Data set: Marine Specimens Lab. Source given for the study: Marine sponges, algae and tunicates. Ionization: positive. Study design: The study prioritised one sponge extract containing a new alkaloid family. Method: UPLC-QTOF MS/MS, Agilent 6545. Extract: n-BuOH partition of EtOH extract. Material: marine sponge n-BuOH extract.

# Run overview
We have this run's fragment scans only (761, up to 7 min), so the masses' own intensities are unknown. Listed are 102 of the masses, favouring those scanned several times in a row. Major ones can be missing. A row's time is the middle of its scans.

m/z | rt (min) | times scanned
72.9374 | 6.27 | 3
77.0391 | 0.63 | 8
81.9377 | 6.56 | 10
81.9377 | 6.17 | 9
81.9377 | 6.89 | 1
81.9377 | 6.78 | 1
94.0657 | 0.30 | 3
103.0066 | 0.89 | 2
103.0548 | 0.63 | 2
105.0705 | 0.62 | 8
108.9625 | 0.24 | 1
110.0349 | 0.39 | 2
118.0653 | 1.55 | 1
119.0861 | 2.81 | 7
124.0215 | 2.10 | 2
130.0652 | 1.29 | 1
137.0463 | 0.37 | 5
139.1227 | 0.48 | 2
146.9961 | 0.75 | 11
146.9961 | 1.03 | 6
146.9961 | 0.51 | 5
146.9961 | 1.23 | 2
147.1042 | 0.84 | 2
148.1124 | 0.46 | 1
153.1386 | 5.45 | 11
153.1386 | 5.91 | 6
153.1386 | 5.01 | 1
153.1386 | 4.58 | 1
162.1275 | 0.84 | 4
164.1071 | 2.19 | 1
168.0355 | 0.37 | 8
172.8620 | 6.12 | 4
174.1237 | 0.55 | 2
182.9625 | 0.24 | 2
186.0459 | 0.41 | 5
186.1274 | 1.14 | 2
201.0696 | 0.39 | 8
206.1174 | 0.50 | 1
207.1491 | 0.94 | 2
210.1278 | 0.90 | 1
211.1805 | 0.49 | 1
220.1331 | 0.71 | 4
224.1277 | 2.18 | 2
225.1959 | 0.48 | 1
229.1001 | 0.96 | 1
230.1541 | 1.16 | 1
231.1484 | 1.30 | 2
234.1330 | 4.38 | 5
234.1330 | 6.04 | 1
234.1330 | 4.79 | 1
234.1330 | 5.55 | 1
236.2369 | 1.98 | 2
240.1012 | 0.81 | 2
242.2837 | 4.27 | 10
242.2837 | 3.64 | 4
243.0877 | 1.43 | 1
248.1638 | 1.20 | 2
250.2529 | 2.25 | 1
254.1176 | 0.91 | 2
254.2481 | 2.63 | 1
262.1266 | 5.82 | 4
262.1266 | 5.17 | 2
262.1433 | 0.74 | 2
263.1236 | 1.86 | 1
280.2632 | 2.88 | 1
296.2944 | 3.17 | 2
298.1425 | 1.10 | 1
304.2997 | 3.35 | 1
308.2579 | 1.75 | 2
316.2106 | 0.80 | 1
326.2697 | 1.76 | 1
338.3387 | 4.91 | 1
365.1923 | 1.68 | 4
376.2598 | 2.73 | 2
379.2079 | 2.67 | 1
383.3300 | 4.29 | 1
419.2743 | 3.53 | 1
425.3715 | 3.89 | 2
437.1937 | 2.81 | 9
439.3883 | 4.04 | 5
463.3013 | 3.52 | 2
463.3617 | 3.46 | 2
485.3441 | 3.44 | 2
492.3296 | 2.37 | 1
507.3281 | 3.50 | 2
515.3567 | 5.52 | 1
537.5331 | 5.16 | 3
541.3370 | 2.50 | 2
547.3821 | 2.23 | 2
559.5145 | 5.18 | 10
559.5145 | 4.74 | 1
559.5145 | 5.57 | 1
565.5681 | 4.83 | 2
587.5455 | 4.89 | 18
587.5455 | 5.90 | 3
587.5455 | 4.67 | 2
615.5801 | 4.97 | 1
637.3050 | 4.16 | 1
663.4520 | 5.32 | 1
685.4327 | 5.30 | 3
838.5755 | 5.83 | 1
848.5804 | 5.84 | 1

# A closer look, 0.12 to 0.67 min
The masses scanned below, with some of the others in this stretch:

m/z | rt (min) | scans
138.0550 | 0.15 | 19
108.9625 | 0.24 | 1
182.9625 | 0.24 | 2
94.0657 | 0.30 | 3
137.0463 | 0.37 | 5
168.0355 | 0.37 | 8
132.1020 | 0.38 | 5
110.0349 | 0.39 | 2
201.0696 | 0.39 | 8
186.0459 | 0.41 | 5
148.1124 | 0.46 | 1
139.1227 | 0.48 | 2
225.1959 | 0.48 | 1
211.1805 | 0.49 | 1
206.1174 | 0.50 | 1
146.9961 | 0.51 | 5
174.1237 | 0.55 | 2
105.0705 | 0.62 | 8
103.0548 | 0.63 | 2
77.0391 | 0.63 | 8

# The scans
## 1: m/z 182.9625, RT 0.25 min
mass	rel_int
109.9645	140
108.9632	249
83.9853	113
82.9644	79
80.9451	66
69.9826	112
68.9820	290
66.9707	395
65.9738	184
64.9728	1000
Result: Likely inorganic or metal-containing ion.

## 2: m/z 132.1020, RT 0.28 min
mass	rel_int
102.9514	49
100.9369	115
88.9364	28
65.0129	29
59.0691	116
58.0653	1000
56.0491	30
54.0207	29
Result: Likely formula C6H13NO2 ([M+H]+, ion C6H14NO2+).
Peaks:
  58.0653 C3H8N+ (C3H6O2 lost)

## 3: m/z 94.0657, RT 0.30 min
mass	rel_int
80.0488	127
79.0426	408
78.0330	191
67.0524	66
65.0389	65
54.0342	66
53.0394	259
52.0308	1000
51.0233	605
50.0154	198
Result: The ion is C6H8N+. May be an in-source fragment.
Peaks:
  51.0233 C4H3+ (C2H5N lost)
  53.0394 C4H5+ (C2H3N lost)
  65.0389 C5H5+ (CH3N lost)
  78.0330 C5H4N+ (CH4 lost)

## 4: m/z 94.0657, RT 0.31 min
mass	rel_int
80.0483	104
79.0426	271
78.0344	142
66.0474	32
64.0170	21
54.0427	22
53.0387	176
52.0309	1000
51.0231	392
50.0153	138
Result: The ion is C6H8N+. May be an in-source fragment.
Peaks:
  51.0231 C4H3+ (C2H5N lost)
  53.0387 C4H5+ (C2H3N lost)
  78.0344 C5H4N+ (CH4 lost)

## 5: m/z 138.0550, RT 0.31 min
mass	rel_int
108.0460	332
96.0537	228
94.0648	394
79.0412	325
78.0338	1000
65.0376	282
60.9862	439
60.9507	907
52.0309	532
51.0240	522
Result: The ion is C7H8NO2+.

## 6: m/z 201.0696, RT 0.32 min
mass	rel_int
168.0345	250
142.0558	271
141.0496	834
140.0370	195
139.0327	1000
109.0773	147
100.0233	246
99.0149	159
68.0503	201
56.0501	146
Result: Mass differences fit C2H4O2 to 141.0496. Small ions: 109.0773 C6H9N2+, 68.0503 C4H6N+, 56.0501 C3H6N+. Formula: undetermined. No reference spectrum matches.

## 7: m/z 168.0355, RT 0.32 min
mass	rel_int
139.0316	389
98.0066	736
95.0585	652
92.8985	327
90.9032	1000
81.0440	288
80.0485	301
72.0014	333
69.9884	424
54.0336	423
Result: Formula: undetermined. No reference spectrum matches.

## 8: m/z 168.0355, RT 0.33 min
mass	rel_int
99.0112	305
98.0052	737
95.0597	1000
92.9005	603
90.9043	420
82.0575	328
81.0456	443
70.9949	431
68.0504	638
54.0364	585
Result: Small ions: 81.0456 C4H5N2+. Formula: undetermined. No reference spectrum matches.

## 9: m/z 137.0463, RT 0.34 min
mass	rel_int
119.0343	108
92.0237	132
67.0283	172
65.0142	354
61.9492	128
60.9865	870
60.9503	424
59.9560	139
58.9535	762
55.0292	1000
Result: Likely formula C5H4N4O ([M+H]+, ion C5H5N4O+). Much of the strong signal is not assigned to this ion.

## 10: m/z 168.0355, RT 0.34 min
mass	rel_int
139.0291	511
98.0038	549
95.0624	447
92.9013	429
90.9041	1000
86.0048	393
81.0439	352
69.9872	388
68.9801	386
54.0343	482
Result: Formula: undetermined. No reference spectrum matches.

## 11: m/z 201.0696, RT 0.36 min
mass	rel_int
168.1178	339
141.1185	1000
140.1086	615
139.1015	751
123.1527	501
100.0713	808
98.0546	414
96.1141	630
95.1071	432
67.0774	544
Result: Formula: undetermined. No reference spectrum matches.

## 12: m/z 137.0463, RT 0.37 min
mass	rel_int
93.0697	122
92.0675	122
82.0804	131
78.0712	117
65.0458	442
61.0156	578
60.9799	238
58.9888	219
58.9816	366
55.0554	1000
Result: Tentative composition C5H5N4O+. This scan alone may not settle the call. Much of the strong signal is not assigned to this ion.

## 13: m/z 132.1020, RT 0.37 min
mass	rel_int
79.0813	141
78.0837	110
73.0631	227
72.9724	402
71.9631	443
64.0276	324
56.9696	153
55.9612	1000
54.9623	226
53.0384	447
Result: Tentative composition C6H14NO2+. This scan alone may not settle the call. Much of the strong signal is not assigned to this ion.

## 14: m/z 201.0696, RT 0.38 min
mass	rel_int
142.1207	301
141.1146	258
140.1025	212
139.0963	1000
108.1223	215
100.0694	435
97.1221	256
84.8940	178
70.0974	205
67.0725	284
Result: Formula: undetermined. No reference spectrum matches.

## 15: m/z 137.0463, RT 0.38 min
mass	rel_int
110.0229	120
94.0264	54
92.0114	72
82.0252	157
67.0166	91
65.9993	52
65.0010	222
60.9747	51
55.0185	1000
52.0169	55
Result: Likely formula C5H4N4O ([M+H]+, ion C5H5N4O+). This scan alone may not settle the call.
Peaks:
  52.0169 C3H2N+ (C2H3N3O lost)
  55.0185 C3H3O+ (C2H2N4 lost)

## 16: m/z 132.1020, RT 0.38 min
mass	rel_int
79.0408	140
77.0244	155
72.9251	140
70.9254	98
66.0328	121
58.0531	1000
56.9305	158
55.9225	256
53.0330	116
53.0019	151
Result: The ion is C6H14NO2+. Much of the strong signal is not assigned to this ion.

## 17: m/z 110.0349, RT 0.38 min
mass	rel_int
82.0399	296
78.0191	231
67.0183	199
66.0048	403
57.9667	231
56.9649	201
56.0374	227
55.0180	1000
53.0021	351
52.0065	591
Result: Mass differences fit CO to 82.0399. Small ions: 55.0180 C3H3O+. Formula: undetermined. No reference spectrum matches.

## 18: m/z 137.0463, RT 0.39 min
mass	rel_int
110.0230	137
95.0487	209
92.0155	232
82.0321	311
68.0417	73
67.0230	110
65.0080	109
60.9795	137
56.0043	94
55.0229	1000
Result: The ion is C5H5N4O+. This scan alone may not settle the call. Much of the strong signal is not assigned to this ion.

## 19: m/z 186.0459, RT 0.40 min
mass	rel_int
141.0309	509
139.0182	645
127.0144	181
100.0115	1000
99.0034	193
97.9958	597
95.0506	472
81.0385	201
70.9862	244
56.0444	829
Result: Formula: undetermined. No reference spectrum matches.

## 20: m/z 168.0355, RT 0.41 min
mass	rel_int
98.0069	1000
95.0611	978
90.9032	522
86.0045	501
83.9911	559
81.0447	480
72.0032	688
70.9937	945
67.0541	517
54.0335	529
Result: Small ions: 95.0611 C5H7N2+, 81.0447 C4H5N2+. Formula: undetermined. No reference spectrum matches.

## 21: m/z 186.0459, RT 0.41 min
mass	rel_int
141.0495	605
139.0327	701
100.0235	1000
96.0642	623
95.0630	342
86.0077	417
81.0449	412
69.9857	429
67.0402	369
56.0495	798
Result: Small ions: 81.0449 C4H5N2+. Formula: undetermined. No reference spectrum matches.

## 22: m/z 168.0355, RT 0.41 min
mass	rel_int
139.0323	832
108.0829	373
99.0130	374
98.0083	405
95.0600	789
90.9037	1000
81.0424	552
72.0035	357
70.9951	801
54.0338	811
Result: Formula: undetermined. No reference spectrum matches.

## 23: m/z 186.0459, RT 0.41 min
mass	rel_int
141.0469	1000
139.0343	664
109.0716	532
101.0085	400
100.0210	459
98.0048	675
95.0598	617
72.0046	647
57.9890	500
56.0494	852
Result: Formula: undetermined. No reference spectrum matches.

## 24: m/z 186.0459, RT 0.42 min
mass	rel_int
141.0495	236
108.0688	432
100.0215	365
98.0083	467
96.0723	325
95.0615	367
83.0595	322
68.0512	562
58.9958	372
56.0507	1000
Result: Small ions: 95.0615 C5H7N2+, 56.0507 C3H6N+. Formula: undetermined. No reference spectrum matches.

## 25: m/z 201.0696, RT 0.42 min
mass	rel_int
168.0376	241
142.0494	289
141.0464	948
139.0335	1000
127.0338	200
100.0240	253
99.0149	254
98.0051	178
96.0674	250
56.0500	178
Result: Small ions: 56.0500 C3H6N+. Formula: undetermined. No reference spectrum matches.

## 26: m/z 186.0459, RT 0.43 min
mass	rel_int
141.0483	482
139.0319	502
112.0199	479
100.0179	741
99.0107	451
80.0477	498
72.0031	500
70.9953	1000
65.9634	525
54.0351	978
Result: Small ions: 54.0351 C3H4N+. Formula: undetermined. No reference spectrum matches.

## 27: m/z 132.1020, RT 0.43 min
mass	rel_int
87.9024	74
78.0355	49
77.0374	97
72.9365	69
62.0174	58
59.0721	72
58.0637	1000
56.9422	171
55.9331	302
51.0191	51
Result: Likely formula C6H13NO2 ([M+H]+, ion C6H14NO2+).
Peaks:
  58.0637 C3H8N+ (C3H6O2 lost)

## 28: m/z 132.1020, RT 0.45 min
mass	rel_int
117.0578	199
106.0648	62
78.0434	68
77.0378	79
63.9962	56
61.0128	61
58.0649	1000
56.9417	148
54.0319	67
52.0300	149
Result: Likely formula C6H13NO2 ([M+H]+, ion C6H14NO2+).
Peaks:
  58.0649 C3H8N+ (C3H6O2 lost)

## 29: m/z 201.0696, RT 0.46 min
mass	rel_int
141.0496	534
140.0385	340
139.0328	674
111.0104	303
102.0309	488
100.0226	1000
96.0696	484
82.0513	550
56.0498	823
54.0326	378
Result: Mass differences fit C2H4O2 to 141.0496. Small ions: 56.0498 C3H6N+, 54.0326 C3H4N+. Formula: undetermined. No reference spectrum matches.

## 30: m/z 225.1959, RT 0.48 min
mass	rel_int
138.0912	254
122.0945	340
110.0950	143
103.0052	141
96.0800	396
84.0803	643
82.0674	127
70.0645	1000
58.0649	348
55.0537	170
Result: Tentative composition C13H25N2O+. This ion alone may not settle the call.
Peaks:
  55.0537 C4H7+ (C9H18N2O lost)
  58.0649 C3H8N+ (C10H17NO lost)
  70.0645 C4H8N+ (C9H17NO lost)
  84.0803 C5H10N+ (C8H15NO lost)
  96.0800 C6H10N+ (C7H15NO lost)
  110.0950 C7H12N+ (C6H13NO lost)
  138.0912 C8H12NO+ (C5H13N lost)

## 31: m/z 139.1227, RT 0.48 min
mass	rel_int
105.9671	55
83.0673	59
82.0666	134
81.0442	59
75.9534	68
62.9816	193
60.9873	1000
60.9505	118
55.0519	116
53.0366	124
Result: The ion is C8H15N2+. This scan alone may not settle the call. Much of the strong signal is not assigned to this ion.

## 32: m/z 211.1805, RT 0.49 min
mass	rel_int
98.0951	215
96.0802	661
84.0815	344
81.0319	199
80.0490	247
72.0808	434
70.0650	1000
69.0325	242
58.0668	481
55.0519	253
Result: Likely formula C12H22N2O ([M+H]+, ion C12H23N2O+). This scan alone may not settle the call.
Peaks:
  69.0325 C4H5O+ (C8H18N2 lost)
  70.0650 C4H8N+ (C8H15NO lost)
  72.0808 C4H10N+ (C8H13NO lost)
  80.0490 C5H6N+ (C7H17NO lost)
  81.0319 C5H5O+ (C7H18N2 lost)
  84.0815 C5H10N+ (C7H13NO lost)
  96.0802 C6H10N+ (C6H13NO lost)
  98.0951 C6H12N+ (C6H11NO lost)

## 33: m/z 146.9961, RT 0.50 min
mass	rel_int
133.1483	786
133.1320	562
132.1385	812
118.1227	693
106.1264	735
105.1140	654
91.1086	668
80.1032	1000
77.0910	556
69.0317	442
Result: Likely inorganic or metal-containing ion. This scan alone may not settle the call.

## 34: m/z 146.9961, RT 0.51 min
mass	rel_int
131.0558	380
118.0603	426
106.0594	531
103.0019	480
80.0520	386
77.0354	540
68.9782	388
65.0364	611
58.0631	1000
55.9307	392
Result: Likely inorganic or metal-containing ion. This scan alone may not settle the call.

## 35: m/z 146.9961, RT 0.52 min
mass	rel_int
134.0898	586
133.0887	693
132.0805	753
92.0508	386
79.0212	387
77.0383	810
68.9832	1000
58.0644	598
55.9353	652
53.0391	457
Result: Likely inorganic or metal-containing ion. This scan alone may not settle the call.

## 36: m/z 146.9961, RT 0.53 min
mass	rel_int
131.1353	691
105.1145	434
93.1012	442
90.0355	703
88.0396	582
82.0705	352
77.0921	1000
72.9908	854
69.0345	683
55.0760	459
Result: Likely inorganic or metal-containing ion. This scan alone may not settle the call.

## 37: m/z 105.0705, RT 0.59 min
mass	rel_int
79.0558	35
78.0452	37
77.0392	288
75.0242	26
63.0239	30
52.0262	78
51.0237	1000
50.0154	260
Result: The ion is C8H9+.
Peaks:
  51.0237 C4H3+ (C4H6 lost)
  77.0392 C6H5+ (C2H4 lost)

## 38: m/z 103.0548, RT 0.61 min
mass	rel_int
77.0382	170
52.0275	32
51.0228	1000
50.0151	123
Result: The ion is C8H7+.
Peaks:
  51.0228 C4H3+ (C4H4 lost)
  77.0382 C6H5+ (C2H2 lost)

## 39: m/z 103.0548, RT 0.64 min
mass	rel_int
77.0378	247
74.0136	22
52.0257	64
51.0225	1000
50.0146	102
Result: The ion is C8H7+.
Peaks:
  51.0225 C4H3+ (C4H4 lost)
  77.0378 C6H5+ (C2H2 lost)

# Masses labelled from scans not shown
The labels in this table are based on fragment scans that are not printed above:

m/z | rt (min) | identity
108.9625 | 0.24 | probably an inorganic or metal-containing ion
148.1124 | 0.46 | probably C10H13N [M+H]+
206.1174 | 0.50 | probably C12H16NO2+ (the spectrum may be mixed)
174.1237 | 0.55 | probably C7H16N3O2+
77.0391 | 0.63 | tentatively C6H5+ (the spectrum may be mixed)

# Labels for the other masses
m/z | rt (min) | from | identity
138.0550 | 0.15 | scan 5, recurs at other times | probably C7H8NO2+ (perhaps background, or a peak's tail)
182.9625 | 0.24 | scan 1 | probably an inorganic or metal-containing ion
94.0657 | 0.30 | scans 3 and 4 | C6H8N+
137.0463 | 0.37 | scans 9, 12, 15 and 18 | probably C5H4N4O [M+H]+ (the spectrum may be mixed)
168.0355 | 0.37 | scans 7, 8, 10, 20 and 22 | no label
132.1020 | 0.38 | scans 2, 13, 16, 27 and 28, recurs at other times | probably C6H13NO2 [M+H]+ (perhaps background, or a peak's tail)
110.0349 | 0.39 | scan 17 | no label
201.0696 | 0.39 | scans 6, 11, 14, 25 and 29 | no label
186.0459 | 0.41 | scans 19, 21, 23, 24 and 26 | no label
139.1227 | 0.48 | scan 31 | probably C8H15N2+ (the spectrum may be mixed)
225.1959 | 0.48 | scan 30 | tentatively C13H25N2O+
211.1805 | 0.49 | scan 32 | probably C12H22N2O [M+H]+
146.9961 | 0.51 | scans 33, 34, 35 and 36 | probably an inorganic or metal-containing ion
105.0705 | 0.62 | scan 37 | C8H9+
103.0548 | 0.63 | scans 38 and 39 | C8H7+